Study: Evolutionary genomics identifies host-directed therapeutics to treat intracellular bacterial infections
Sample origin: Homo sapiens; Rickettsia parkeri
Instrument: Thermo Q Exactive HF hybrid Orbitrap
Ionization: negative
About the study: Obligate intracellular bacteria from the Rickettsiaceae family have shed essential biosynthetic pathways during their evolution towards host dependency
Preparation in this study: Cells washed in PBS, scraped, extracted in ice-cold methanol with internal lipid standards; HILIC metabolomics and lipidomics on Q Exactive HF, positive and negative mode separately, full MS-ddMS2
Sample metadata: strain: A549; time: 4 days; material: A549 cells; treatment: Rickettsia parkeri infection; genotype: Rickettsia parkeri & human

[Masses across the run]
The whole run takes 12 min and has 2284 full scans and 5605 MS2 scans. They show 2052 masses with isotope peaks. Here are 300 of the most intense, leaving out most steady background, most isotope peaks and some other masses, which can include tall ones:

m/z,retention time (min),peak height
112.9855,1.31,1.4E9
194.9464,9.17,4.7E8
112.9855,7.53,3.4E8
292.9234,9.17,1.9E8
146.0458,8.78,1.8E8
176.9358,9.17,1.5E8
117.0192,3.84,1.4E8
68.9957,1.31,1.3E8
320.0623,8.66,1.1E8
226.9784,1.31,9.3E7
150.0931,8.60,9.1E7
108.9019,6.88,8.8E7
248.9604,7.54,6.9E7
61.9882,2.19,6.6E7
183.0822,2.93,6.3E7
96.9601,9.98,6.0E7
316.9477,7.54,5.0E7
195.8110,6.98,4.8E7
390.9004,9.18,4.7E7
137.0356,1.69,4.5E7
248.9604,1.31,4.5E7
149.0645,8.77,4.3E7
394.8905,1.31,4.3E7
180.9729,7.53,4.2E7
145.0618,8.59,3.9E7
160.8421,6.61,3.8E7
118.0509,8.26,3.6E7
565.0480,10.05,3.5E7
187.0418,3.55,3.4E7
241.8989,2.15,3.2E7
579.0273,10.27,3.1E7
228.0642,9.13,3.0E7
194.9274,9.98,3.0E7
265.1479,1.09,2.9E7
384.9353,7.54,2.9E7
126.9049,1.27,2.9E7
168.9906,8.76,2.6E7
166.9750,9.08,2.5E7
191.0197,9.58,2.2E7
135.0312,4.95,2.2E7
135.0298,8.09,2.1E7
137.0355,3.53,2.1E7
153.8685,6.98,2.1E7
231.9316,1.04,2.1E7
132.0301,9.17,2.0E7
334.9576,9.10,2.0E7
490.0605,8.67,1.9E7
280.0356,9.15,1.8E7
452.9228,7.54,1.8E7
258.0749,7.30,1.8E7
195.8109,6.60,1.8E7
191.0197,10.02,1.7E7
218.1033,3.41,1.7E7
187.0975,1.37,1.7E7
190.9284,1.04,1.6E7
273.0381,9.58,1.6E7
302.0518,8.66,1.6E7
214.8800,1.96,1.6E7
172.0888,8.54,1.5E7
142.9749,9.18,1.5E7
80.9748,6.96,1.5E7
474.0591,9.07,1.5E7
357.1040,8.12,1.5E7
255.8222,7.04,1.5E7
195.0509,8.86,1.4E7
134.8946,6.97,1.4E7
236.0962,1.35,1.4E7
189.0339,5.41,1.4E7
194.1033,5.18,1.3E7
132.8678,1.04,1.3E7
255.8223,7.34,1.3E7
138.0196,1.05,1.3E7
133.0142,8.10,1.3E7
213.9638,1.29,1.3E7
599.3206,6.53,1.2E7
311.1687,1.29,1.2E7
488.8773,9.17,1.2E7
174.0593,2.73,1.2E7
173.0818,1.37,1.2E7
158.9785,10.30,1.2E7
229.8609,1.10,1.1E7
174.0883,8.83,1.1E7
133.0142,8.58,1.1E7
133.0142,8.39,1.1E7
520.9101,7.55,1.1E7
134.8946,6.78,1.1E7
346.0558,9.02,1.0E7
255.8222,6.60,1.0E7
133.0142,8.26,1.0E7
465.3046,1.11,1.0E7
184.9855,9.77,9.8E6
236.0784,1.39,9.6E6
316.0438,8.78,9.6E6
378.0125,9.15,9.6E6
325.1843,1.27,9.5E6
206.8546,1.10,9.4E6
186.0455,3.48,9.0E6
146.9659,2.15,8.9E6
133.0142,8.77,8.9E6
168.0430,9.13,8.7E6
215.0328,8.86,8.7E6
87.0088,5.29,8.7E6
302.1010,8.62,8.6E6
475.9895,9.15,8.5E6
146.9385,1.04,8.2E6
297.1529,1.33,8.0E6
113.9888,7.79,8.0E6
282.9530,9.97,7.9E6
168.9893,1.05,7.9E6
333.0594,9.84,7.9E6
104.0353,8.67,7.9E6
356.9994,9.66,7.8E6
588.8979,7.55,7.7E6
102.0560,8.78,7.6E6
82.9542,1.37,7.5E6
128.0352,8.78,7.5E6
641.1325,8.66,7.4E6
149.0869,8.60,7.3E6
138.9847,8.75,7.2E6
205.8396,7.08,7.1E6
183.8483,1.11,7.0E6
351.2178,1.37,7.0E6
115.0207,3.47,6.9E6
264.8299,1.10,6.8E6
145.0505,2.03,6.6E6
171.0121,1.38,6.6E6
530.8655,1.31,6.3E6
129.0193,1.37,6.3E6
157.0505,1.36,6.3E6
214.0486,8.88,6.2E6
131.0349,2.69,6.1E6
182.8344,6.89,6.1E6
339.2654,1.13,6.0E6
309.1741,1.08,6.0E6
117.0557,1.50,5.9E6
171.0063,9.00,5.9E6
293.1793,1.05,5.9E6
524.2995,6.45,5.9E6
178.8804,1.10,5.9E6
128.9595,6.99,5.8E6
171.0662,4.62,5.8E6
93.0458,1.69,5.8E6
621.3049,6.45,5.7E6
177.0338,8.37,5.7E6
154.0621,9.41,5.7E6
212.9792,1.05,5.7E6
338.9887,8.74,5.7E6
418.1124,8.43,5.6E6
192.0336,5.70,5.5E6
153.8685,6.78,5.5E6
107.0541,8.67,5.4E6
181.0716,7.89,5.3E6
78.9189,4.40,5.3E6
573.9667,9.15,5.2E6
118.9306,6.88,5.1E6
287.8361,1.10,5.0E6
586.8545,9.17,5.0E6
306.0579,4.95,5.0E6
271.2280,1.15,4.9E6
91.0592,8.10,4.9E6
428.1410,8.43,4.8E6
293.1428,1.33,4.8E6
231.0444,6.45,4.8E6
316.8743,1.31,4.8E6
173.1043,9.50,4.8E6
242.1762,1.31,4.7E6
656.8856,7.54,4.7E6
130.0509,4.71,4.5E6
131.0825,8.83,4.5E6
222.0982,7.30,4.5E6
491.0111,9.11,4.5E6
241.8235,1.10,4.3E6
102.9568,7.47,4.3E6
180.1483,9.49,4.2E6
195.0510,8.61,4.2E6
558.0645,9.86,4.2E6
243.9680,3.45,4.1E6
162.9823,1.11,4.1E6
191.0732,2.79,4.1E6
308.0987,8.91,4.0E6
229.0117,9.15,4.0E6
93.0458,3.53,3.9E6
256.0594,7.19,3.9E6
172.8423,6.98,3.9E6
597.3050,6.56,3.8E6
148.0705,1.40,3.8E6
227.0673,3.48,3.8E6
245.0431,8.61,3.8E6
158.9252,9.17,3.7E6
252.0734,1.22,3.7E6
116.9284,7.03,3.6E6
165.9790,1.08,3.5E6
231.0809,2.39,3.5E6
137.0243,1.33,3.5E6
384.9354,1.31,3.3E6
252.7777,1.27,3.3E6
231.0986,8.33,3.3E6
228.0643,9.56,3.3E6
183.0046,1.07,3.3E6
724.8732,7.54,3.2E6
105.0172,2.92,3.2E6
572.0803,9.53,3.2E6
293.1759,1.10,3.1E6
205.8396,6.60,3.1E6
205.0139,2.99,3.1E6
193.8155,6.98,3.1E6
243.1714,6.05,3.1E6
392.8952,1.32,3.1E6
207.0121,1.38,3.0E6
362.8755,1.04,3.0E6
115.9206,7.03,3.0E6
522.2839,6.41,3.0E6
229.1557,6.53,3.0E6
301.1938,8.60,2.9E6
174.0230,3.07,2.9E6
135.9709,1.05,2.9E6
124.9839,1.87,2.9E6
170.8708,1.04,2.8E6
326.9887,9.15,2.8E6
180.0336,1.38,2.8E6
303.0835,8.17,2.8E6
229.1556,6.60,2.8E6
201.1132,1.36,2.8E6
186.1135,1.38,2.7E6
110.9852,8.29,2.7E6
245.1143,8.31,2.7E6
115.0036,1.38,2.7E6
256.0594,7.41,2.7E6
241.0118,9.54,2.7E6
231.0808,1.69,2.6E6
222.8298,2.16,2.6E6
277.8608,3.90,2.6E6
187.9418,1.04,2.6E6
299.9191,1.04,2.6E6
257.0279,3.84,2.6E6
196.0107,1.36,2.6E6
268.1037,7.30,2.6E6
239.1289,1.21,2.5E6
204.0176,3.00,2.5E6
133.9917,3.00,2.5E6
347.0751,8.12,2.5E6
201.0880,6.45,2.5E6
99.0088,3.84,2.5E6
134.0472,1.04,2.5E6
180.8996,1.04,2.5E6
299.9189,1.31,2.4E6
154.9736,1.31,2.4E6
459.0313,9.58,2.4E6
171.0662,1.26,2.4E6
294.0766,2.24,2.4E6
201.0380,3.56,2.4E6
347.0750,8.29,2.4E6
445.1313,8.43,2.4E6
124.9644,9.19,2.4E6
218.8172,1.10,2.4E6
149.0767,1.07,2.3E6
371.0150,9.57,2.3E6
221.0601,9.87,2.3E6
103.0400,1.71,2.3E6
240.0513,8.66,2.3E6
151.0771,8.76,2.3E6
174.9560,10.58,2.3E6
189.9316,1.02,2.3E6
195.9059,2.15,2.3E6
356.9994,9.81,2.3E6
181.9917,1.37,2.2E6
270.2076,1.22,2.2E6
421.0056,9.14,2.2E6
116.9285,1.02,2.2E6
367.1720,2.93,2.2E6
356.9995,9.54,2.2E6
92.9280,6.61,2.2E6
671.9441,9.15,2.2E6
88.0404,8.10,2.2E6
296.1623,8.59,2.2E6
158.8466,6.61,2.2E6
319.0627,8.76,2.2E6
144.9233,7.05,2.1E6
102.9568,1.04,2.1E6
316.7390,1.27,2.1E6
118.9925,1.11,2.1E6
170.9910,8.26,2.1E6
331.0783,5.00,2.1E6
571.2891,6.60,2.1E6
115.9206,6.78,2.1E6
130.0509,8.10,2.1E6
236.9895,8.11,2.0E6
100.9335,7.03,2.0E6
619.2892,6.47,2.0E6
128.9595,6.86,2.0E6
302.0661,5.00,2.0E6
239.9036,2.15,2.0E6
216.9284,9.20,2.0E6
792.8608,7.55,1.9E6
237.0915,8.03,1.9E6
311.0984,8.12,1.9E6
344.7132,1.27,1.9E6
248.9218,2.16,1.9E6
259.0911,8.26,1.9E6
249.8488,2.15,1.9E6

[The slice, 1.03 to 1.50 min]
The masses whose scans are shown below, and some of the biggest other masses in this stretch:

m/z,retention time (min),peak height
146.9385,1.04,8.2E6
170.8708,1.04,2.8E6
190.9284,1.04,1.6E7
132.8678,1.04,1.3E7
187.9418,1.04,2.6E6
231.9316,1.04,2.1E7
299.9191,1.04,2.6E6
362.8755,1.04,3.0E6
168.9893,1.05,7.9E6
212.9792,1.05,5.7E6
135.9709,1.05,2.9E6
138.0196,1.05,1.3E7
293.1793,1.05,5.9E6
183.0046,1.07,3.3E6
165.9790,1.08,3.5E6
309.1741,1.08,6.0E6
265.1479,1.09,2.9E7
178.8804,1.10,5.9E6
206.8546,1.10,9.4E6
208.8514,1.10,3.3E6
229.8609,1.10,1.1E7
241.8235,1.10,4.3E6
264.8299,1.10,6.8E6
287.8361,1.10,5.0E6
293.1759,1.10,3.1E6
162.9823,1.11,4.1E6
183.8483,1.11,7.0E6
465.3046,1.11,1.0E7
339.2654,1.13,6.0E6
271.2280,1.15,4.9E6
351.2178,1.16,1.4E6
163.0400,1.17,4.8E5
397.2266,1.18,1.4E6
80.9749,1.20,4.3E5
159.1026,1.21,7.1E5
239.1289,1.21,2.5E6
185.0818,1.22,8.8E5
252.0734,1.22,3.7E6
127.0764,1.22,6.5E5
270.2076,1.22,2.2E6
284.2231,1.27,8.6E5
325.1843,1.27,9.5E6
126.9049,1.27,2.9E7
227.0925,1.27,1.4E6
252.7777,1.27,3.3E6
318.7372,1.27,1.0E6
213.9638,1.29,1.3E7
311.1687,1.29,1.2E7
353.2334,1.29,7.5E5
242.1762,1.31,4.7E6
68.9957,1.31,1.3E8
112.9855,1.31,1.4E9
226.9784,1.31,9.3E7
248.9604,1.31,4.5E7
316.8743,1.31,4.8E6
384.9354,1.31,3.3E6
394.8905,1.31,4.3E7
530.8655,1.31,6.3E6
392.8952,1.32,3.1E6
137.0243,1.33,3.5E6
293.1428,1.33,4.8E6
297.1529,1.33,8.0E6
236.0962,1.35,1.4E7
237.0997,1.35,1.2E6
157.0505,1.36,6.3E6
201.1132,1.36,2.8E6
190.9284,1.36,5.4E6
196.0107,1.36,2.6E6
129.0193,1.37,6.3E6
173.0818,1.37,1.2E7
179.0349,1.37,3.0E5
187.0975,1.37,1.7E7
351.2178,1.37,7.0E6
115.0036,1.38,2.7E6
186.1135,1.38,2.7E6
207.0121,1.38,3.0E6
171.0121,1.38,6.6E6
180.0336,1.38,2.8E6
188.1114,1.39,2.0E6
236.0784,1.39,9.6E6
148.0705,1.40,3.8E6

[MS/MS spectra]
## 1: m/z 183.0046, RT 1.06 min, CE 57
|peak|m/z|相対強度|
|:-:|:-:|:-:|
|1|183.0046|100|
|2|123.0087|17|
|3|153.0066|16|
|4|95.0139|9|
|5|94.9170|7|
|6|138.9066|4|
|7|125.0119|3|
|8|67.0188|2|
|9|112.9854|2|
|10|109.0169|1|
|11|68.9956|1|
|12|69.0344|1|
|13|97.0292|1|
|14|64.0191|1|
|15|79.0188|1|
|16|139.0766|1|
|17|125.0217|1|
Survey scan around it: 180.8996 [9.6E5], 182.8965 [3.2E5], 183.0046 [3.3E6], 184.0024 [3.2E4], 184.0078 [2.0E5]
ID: Level 3: C6H4N2O5 | [M-H]- | 2,4-Dinitrophenol or isomer | c1cc([N+](=O)[O-])cc([N+](=O)[O-])c1O.
Peak assignments: 183.0046 precursor; 95.0139 C5H3O2- (CN2O3 lost); 79.0188 C5H3O- (CN2O4 lost); 67.0188 C4H3O- (C2N2O4 lost); 64.0191 C4H2N- (C2HNO5 lost)

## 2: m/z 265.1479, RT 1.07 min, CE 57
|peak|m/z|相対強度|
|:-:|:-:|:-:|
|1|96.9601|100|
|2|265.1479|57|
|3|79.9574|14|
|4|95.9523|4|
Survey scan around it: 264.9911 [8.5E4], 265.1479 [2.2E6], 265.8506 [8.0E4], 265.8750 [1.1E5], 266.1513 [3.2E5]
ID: Dodecyl sulfate, CCCCCCCCCCCCOS(=O)(=O)O or a close isomer (C12H26O4S, [M-H]-). (p = 0.91).
Peak assignments: 265.1479 precursor; 96.9601 HO4S- (C12H24 lost)

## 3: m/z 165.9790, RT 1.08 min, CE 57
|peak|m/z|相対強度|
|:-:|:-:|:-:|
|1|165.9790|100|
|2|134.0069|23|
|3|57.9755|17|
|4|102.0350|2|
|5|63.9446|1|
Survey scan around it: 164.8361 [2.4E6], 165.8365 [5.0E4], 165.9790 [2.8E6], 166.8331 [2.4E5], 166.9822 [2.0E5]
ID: [M-H]- of C7H5NS2: 2-Mercaptobenzothiazole, Sc1nc2ccccc2s1. (p = 0.92). Class: Benzothiazoles.
Structure candidates for C7H5NS2 [M-H]-, most likely first: 2-Mercaptobenzothiazole, Sc1nc2ccccc2s1, p=92%; none of these, p=8%
Peak assignments: 165.9790 precursor; 134.0069 C7H4NS- (S lost); 102.0350 C7H4N- (S2 lost); 57.9755 CNS- (C6H4S lost)

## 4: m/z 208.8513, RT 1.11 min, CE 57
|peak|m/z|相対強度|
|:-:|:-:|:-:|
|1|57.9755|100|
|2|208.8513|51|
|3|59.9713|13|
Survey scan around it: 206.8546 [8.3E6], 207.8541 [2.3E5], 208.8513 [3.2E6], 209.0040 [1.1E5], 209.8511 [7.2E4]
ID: Reads as inorganic or metal-containing ion. (p = 0.80)

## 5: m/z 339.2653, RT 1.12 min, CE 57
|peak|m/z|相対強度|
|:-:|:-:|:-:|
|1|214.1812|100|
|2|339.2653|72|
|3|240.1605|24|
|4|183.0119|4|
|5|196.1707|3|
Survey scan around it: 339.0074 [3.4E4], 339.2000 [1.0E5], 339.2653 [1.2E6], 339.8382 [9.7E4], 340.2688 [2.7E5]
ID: Composition C19H35N2O3-; not identified further. Possibly formed in the source. (p = 0.96).
Peak assignments: 339.2653 precursor; 240.1605 C13H22NO3- (C6H13N lost); 214.1812 C12H24NO2- (C7H11NO lost)

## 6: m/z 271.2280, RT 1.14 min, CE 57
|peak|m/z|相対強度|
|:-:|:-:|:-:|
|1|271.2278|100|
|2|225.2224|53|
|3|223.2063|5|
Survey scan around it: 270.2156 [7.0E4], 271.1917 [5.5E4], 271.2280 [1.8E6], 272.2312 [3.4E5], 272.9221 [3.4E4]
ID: Composition C16H31O3-; not identified further. (p = 1.00).
Peak assignments: 271.2278 precursor; 225.2224 C15H29O- (CH2O2 lost); 223.2063 C15H27O- (CH4O2 lost)

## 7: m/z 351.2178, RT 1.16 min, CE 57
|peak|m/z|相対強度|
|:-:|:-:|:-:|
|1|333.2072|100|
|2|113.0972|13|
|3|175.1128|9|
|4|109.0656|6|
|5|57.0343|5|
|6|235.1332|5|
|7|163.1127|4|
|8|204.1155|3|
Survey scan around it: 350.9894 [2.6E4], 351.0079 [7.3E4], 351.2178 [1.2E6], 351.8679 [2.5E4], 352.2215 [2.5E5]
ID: Tentatively 13,14-dihydro-15-keto Prostaglandin D2, CCCCCC(=O)CCC1C(=O)CC(O)C1CC=CCCCC(=O)O (C20H32O5, [M-H]-). (p = 0.58). Class: Fatty Acyls.
Structure candidates for C20H32O5 [M-H]-, most likely first: 13,14-dihydro-15-keto Prostaglandin D2, CCCCCC(=O)CCC1C(=O)CC(O)C1CC=CCCCC(=O)O, p=58%; none of these, p=42%
Peak assignments: 333.2072 C20H29O4- (H2O lost); 235.1332 C14H19O3- (C6H12O2 lost); 175.1128 C12H15O- (C8H16O4 lost); 163.1127 C11H15O- (C9H16O4 lost); 113.0972 C7H13O-; 109.0656 C7H9O-; 57.0343 C3H5O-

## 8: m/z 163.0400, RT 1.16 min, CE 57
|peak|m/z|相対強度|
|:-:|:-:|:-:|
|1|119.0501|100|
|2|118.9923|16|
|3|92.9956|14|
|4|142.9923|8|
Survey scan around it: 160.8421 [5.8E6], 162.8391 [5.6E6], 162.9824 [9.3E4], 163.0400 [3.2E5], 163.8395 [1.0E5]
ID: Likely formula C9H8O3 ([M-H]-, ion C9H7O3-). (p = 0.99).
Structure candidates for C9H8O3 [M-H]-, most likely first: 3-hydroxycinnamic acid, O=C(O)C=Cc1cccc(O)c1, p=7%; 4-Acetylbenzoic acid, CC(=O)c1ccc(C(=O)O)cc1, p=5%; 3-oxo-3-phenylpropionic acid, O=C(O)CC(=O)c1ccccc1, p=5%; p-coumaric acid, O=C(O)C=Cc1ccc(O)cc1, p=4%; none of these, p=79%
Peak assignments: 119.0501 C8H7O- (CO2 lost)

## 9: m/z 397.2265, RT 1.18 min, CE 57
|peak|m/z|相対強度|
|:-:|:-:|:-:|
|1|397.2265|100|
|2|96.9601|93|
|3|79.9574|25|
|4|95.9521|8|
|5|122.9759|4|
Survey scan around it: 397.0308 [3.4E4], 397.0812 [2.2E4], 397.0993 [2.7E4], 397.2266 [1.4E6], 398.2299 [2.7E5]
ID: Composition C18H37O7S-; not identified further. (p = 1.00). Class: Organic sulfuric acids and derivatives.
Peak assignments: 397.2265 precursor; 96.9601 HO4S-

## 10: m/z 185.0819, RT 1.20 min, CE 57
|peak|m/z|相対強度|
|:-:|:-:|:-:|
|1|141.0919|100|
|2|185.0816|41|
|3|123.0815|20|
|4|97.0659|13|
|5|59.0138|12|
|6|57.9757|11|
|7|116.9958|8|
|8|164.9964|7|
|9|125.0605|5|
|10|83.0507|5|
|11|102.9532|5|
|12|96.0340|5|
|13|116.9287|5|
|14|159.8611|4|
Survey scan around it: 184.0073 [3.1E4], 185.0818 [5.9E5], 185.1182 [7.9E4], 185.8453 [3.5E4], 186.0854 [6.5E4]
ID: Likely formula C9H14O4 ([M-H]-, ion C9H13O4-). (p = 0.82).
Structure candidates for C9H14O4 [M-H]-, most likely first: 1,1-Cyclopentanediacetic acid, O=C(O)CC1(CC(=O)O)CCCC1, p=8%; Gabapentin Related Compound E, O=C(O)CC1(C(=O)O)CCCCC1, p=5%; 3-(Carboxymethyl)-2,2-dimethylcyclobutanecarboxylic acid, CC1(C)C(CC(=O)O)CC1C(=O)O, p=3%; none of these, p=84%
Peak assignments: 185.0816 precursor; 141.0919 C8H13O2- (CO2 lost); 125.0605 C7H9O2- (C2H4O2 lost); 123.0815 C8H11O- (CH2O3 lost); 97.0659 C6H9O- (C3H4O3 lost); 83.0507 C5H7O- (C4H6O3 lost); 59.0138 C2H3O2- (C7H10O2 lost)

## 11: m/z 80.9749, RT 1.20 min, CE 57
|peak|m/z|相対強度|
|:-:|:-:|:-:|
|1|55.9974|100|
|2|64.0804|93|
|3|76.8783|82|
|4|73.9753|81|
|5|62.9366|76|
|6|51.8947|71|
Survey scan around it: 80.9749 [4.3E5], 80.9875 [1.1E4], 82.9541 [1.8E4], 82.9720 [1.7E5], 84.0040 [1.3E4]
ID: Reads as inorganic or metal-containing ion. (p = 0.65)

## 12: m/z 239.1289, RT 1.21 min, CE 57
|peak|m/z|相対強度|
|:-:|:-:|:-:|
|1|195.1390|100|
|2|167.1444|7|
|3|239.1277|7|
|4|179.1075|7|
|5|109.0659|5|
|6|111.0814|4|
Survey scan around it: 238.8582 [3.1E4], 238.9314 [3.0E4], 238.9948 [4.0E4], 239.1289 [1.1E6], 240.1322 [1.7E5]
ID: Likely formula C13H20O4 ([M-H]-, ion C13H19O4-). (p = 0.99).
Structure candidates for C13H20O4 [M-H]-, most likely first: CC(C)CC(=O)C1=C(O)C(CC(C)C)OC1=O, p=8%; 2-heptyl-4-methylidene-5-oxooxolane-3-carboxylic acid, C=C1C(=O)OC(CCCCCCC)C1C(=O)O, p=3%; none of these, p=89%
Peak assignments: 239.1277 precursor; 195.1390 C12H19O2- (CO2 lost); 179.1075 C11H15O2- (C2H4O2 lost); 167.1444 C11H19O- (C2O3 lost); 111.0814 C7H11O- (C6H8O3 lost); 109.0659 C7H9O- (C6H10O3 lost)

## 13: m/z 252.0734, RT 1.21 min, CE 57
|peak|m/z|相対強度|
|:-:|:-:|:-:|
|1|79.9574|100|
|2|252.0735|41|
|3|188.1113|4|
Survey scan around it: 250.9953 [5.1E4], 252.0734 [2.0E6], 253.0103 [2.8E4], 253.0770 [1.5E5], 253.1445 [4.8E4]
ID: Likely formula C9H19NO3S2 ([M-H]-, ion C9H18NO3S2-). (p = 0.97).
Peak assignments: 252.0735 precursor; 188.1113 C9H18NOS- (O2S lost)

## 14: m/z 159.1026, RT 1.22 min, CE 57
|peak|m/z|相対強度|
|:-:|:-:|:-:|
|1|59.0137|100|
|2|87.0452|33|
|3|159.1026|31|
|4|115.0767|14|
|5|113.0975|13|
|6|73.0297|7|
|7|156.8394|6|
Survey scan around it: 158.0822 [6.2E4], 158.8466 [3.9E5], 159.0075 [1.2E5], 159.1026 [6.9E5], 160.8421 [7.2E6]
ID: Composition C8H15O3-; not identified further. (p = 0.99).
Peak assignments: 159.1026 precursor; 115.0767 C6H11O2- (C2H4O lost); 113.0975 C7H13O- (CH2O2 lost); 87.0452 C4H7O2- (C4H8O lost); 73.0297 C3H5O2- (C5H10O lost); 59.0137 C2H3O2- (C6H12O lost)

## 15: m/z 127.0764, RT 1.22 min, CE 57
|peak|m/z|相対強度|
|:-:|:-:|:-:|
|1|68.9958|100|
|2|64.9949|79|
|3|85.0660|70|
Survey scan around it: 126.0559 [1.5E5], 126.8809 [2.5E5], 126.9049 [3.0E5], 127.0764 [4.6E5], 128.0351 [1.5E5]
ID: Composition C7H11O2-; not identified further. Much of the strong signal is not assigned to this ion. The spectrum may be mixed.

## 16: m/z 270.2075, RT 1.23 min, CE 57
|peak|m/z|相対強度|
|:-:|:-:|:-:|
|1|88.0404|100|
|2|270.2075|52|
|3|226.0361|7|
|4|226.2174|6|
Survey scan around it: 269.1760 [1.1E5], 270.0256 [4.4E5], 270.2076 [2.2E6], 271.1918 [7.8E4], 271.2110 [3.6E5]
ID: Likely N-Dodecanoyl-N-methylglycine, CCCCCCCCCCCC(=O)N(C)CC(=O)O or a close isomer (C15H29NO3, [M-H]-). (p = 0.80).
Peak assignments: 270.2075 precursor; 226.2174 C14H28NO- (CO2 lost); 88.0404 C3H6NO2- (C12H22O lost)

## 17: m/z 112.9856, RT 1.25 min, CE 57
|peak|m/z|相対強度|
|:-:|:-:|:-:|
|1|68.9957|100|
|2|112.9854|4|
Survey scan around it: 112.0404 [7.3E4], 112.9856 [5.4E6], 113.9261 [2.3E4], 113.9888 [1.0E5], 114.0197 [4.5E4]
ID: Tentatively Trifluoroacetic acid, O=C(O)C(F)(F)F (C2HF3O2, [M-H]-). This scan alone may not settle the call. (p = 0.67).
Structure candidates for C2HF3O2 [M-H]-, most likely first: Trifluoroacetic acid, O=C(O)C(F)(F)F, p=67%; 2,2-difluoro-2-hydroxyacetyl fluoride, O=C(F)C(O)(F)F, p=5%; 3,3,4-trifluorodioxetane, FC1OOC1(F)F, p=3%; none of these, p=25%
Peak assignments: 112.9854 precursor; 68.9957 CF3- (CO2 lost)

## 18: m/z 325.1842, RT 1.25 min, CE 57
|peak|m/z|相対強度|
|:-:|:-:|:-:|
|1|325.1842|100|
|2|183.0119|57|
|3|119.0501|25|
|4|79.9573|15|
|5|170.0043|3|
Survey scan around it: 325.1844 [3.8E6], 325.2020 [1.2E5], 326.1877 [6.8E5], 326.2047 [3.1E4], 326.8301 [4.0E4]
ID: Likely formula C18H30O3S ([M-H]-, ion C18H29O3S-). (p = 0.97). Class: Benzene and substituted derivatives.
Structure candidates for C18H30O3S [M-H]-, most likely first: 4-dodecan-3-ylbenzenesulfonic acid, CCCCCCCCCC(CC)c1ccc(S(=O)(=O)O)cc1, p=14%; 2-dodecan-3-ylbenzenesulfonic acid, CCCCCCCCCC(CC)c1ccccc1S(=O)(=O)O, p=5%; 4-dodecan-2-ylbenzenesulfonic acid, CCCCCCCCCCC(C)c1ccc(S(=O)(=O)O)cc1, p=5%; none of these, p=76%
Peak assignments: 325.1842 precursor; 183.0119 C8H7O3S- (C10H22 lost); 119.0501 C8H7O-

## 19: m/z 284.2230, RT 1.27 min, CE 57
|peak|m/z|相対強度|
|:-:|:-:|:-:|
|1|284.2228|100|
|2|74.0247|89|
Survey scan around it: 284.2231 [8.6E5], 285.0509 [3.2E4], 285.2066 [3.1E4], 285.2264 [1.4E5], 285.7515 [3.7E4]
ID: Tentatively Gly-C14:0, CCCCCCCCCCCCCC(=O)NCC(=O)O or a related isomer (C16H31NO3, [M-H]-). (p = 0.55). Class: Carboxylic acids and derivatives.
Peak assignments: 284.2228 precursor; 74.0247 C2H4NO2-

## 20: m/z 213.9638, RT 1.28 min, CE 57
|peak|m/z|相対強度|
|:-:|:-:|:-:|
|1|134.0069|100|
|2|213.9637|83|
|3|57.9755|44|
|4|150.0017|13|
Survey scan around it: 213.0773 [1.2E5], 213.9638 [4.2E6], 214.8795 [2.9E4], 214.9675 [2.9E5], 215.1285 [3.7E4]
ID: Likely formula C7H5NO3S2 ([M-H]-, ion C7H4NO3S2-). (p = 1.00). Class: Benzothiazoles.
Structure candidates for C7H5NO3S2 [M-H]-, most likely first: 2-Benzothiazolesulfonic acid, O=S(=O)(O)c1nc2ccccc2s1, p=50%; none of these, p=50%
Peak assignments: 213.9637 precursor; 150.0017 C7H4NOS- (O2S lost); 134.0069 C7H4NS- (SO3 lost); 57.9755 CNS- (C6H4O3S lost)

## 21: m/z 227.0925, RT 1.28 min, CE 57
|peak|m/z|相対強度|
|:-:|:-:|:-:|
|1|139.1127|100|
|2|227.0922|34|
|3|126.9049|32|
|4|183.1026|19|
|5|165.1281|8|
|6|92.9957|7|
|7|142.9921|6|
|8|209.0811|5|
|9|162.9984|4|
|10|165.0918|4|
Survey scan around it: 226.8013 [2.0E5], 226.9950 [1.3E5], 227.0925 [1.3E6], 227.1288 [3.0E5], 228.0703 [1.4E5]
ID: Likely formula C11H16O5 ([M-H]-, ion C11H15O5-). (p = 0.99).
Peak assignments: 227.0922 precursor; 209.0811 C11H13O4- (H2O lost); 183.1026 C10H15O3- (CO2 lost); 139.1127 C9H15O- (C2O4 lost)

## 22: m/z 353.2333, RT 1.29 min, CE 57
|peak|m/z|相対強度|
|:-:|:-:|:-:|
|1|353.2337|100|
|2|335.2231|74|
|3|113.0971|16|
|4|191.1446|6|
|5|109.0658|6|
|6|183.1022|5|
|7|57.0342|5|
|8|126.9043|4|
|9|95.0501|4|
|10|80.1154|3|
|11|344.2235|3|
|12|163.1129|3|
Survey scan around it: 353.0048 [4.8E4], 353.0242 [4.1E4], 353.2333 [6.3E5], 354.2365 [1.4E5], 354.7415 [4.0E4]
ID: Likely formula C20H34O5 ([M-H]-, ion C20H33O5-). (p = 0.99). Class: Fatty Acyls.
Peak assignments: 353.2337 precursor; 335.2231 C20H31O4- (H2O lost); 191.1446 C13H19O- (C7H14O4 lost); 183.1022 C10H15O3- (C10H18O2 lost); 113.0971 C7H13O-; 109.0658 C7H9O-; 95.0501 C6H7O-; 57.0342 C3H5O-

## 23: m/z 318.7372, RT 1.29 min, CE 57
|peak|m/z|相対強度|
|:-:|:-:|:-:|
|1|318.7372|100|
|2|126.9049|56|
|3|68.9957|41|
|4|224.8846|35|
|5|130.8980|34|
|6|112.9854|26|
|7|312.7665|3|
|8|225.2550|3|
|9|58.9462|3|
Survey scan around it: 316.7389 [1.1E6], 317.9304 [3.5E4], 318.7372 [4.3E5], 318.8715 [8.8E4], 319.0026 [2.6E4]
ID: Reads as inorganic or metal-containing ion. (p = 0.65)

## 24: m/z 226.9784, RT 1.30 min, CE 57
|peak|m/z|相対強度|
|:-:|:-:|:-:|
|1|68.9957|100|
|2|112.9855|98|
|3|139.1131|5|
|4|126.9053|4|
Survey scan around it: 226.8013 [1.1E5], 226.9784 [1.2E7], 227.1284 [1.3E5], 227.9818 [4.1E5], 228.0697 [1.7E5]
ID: Appears at about the same time as scan 17, and the two masses fit one molecule, C2HF3O2, as [M-H]- there and [2M-H]- here. So this ion is probably C4HF6O4-.
Peak assignments: 112.9855 C2F3O2- (C2HF3O2 lost); 68.9957 CF3- (C3HF3O4 lost)

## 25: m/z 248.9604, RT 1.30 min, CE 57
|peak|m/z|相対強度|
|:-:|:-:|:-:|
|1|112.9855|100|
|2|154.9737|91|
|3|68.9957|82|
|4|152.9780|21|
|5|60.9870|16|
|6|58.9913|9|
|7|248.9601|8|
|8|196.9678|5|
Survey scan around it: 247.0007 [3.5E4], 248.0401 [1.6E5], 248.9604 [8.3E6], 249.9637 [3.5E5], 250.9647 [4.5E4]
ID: Elutes with scan 17, and together they fit one molecule, C2HF3O2, as [M-H]- there and [2M+Na-2H]- here. So this ion is probably C4F6NaO4-.
Peak assignments: 248.9601 precursor; 154.9737 C2F4NaO2- (C2F2O2 lost); 112.9855 C2F3O2- (C2F3NaO2 lost); 68.9957 CF3- (C3F3NaO4 lost)

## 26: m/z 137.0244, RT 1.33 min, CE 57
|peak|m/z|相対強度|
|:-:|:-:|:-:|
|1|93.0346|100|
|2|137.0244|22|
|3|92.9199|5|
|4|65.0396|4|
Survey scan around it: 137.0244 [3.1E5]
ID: Likely formula C7H6O3 ([M-H]-, ion C7H5O3-). (p = 0.99).
Structure candidates for C7H6O3 [M-H]-, most likely first: Salicylic acid, O=C(O)c1ccccc1O, p=49%; 4-Hydroxybenzoic acid, O=C(O)c1ccc(O)cc1, p=18%; none of these, p=33%
Peak assignments: 137.0244 precursor; 93.0346 C6H5O- (CO2 lost); 65.0396 C5H5- (C2O3 lost)

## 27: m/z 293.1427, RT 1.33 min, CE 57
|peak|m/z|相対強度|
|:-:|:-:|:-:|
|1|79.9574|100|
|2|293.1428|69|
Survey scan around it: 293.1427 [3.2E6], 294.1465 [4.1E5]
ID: Likely formula C13H26O5S ([M-H]-, ion C13H25O5S-). (p = 0.73).
Structure candidates for C13H26O5S [M-H]-, most likely first: 1-methoxy-1-oxododecane-2-sulfonic acid, CCCCCCCCCCC(C(=O)OC)S(=O)(=O)O, p=22%; 12-methoxy-12-oxododecane-4-sulfonic acid, CCCC(CCCCCCCC(=O)OC)S(=O)(=O)O, p=9%; 12-methoxy-12-oxododecane-5-sulfonic acid, CCCCC(CCCCCCC(=O)OC)S(=O)(=O)O, p=4%; CCCCOC1OC(CS(=O)(=O)O)C(C)C(C)C1C, p=3%; none of these, p=62%

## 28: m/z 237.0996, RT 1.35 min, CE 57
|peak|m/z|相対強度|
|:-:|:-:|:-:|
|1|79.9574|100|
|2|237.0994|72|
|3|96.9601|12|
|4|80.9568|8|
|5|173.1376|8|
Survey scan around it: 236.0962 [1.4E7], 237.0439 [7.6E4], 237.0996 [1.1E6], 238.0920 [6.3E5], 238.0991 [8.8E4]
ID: Likely formula C9H19NO4S ([M-H]-, ion C9H18NO4S-). What was isolated is the M+1 isotope of that ion. (p = 0.92)

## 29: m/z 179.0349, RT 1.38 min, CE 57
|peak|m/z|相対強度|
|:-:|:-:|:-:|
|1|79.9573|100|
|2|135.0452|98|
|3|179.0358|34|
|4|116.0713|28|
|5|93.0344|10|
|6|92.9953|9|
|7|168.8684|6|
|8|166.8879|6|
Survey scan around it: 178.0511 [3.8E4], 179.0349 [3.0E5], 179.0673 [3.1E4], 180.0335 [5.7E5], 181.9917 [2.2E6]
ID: Likely formula C9H8O4 ([M-H]-, ion C9H7O4-).

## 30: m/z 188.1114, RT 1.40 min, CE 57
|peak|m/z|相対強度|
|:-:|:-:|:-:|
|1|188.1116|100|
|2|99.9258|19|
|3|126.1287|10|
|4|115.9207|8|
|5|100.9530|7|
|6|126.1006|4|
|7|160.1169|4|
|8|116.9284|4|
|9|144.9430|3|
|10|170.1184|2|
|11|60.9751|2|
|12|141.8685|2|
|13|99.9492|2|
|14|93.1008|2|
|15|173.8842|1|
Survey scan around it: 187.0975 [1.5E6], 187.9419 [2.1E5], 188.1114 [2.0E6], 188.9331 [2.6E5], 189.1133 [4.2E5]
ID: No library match. No confident formula. Losses from the precursor: CO to 160.1169.

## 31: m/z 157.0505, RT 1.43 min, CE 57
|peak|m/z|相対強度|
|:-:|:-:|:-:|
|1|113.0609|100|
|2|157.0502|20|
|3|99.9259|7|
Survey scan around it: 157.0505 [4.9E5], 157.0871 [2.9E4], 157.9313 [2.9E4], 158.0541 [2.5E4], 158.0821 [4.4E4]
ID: Likely formula C7H10O4 ([M-H]-, ion C7H9O4-). (p = 0.82).
Peak assignments: 157.0502 precursor; 113.0609 C6H9O2- (CO2 lost)

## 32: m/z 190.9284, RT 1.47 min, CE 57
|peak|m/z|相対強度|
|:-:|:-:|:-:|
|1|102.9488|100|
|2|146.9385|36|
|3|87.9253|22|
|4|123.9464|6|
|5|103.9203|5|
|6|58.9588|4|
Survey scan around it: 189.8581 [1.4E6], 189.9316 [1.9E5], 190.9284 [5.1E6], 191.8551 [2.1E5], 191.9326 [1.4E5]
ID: Reads as inorganic or metal-containing ion. (p = 0.80)

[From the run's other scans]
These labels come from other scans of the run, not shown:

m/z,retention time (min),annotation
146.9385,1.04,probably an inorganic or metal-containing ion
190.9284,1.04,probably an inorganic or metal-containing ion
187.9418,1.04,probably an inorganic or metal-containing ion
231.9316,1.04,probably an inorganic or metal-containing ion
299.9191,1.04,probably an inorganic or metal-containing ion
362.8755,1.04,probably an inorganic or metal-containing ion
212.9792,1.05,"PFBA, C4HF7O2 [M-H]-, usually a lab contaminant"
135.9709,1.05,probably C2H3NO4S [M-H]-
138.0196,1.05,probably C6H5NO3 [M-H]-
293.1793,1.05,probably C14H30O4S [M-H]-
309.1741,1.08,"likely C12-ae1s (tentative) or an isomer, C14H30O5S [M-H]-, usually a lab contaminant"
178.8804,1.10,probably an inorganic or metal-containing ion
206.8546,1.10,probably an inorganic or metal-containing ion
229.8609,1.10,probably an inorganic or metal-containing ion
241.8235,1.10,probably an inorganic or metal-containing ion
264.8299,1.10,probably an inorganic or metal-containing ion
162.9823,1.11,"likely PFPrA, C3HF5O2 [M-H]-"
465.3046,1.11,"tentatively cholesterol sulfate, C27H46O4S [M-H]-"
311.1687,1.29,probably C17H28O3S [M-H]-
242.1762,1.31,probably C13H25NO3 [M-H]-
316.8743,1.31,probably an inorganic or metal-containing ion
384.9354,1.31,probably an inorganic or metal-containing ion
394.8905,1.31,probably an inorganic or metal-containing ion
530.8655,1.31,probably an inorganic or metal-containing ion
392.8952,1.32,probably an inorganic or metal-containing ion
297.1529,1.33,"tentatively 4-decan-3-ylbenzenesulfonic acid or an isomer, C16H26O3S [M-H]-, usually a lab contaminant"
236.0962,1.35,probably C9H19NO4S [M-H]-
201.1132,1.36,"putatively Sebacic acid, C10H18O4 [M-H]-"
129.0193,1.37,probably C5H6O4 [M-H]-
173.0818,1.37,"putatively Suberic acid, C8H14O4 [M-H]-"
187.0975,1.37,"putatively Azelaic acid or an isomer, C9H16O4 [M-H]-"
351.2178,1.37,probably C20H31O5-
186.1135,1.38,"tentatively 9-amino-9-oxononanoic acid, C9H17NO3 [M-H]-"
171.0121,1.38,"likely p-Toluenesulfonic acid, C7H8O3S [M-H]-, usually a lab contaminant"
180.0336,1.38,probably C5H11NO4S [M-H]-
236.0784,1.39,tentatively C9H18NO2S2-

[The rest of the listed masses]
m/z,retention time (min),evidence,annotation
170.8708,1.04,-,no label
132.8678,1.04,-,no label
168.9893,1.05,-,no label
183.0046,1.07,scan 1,"tentatively 2,4-Dinitrophenol or an isomer, C6H4N2O5 [M-H]-"
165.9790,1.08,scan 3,"2-Mercaptobenzothiazole, C7H5NS2 [M-H]-, usually a lab contaminant"
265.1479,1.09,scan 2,"Dodecyl sulfate or an isomer, C12H26O4S [M-H]-, usually a lab contaminant"
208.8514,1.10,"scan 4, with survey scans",probably an isotope peak of 206.8546
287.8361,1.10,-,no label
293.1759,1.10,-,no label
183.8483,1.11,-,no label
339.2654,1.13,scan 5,C19H35N2O3-
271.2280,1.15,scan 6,C16H31O3-
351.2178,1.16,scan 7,"tentatively 13,14-dihydro-15-keto Prostaglandin D2, C20H32O5 [M-H]-"
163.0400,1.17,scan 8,probably C9H8O3 [M-H]-
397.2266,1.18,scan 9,C18H37O7S-
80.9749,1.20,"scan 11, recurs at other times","probably an inorganic or metal-containing ion (perhaps background, or a peak's tail)"
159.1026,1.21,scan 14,C8H15O3-
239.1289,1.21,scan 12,probably C13H20O4 [M-H]-
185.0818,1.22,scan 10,probably C9H14O4 [M-H]-
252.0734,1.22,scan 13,probably C9H19NO3S2 [M-H]-
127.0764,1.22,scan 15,probably C7H11O2- (the spectrum may be mixed)
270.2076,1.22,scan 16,"likely N-Dodecanoyl-N-methylglycine or an isomer, C15H29NO3 [M-H]-, usually a lab contaminant"
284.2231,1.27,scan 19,"tentatively Gly-C14:0 or an isomer, C16H31NO3 [M-H]-"
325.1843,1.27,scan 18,probably C18H30O3S [M-H]-
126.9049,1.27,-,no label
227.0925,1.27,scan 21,probably C11H16O5 [M-H]-
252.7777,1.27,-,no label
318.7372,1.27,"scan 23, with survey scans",probably an isotope peak of 316.7390
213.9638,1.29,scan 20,probably C7H5NO3S2 [M-H]-
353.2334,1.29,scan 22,probably C20H34O5 [M-H]-
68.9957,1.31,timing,"probably an in-source fragment of the molecule that gives 112.9855 (tentatively Trifluoroacetic acid), usually a lab contaminant"
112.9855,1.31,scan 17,"tentatively Trifluoroacetic acid, C2HF3O2 [M-H]-, usually a lab contaminant"
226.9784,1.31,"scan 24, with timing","probably [2M-H]- of the molecule that gives 112.9855 (tentatively Trifluoroacetic acid), usually a lab contaminant"
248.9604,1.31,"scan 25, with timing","probably [2M+Na-2H]- of the molecule that gives 112.9855 (tentatively Trifluoroacetic acid), usually a lab contaminant"
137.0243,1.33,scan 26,probably C7H6O3 [M-H]-
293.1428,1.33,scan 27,probably C13H26O5S [M-H]-
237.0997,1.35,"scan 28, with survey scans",probably an isotope peak of 236.0962
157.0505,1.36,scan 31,probably C7H10O4 [M-H]-
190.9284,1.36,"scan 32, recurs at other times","probably an inorganic or metal-containing ion (perhaps background, or a peak's tail)"
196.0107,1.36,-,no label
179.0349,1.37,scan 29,probably C9H8O4 [M-H]-
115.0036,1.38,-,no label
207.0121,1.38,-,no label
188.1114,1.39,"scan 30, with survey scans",probably an isotope peak of 186.1135
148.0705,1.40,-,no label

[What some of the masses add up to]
- At 1.31 min, 4 masses probably come from one molecule, tentatively Trifluoroacetic acid (C2HF3O2), usually a lab contaminant: 112.9855 [M-H]-, 226.9784 [2M-H]-, 248.9604 [2M+Na-2H]- and 68.9957 fragment.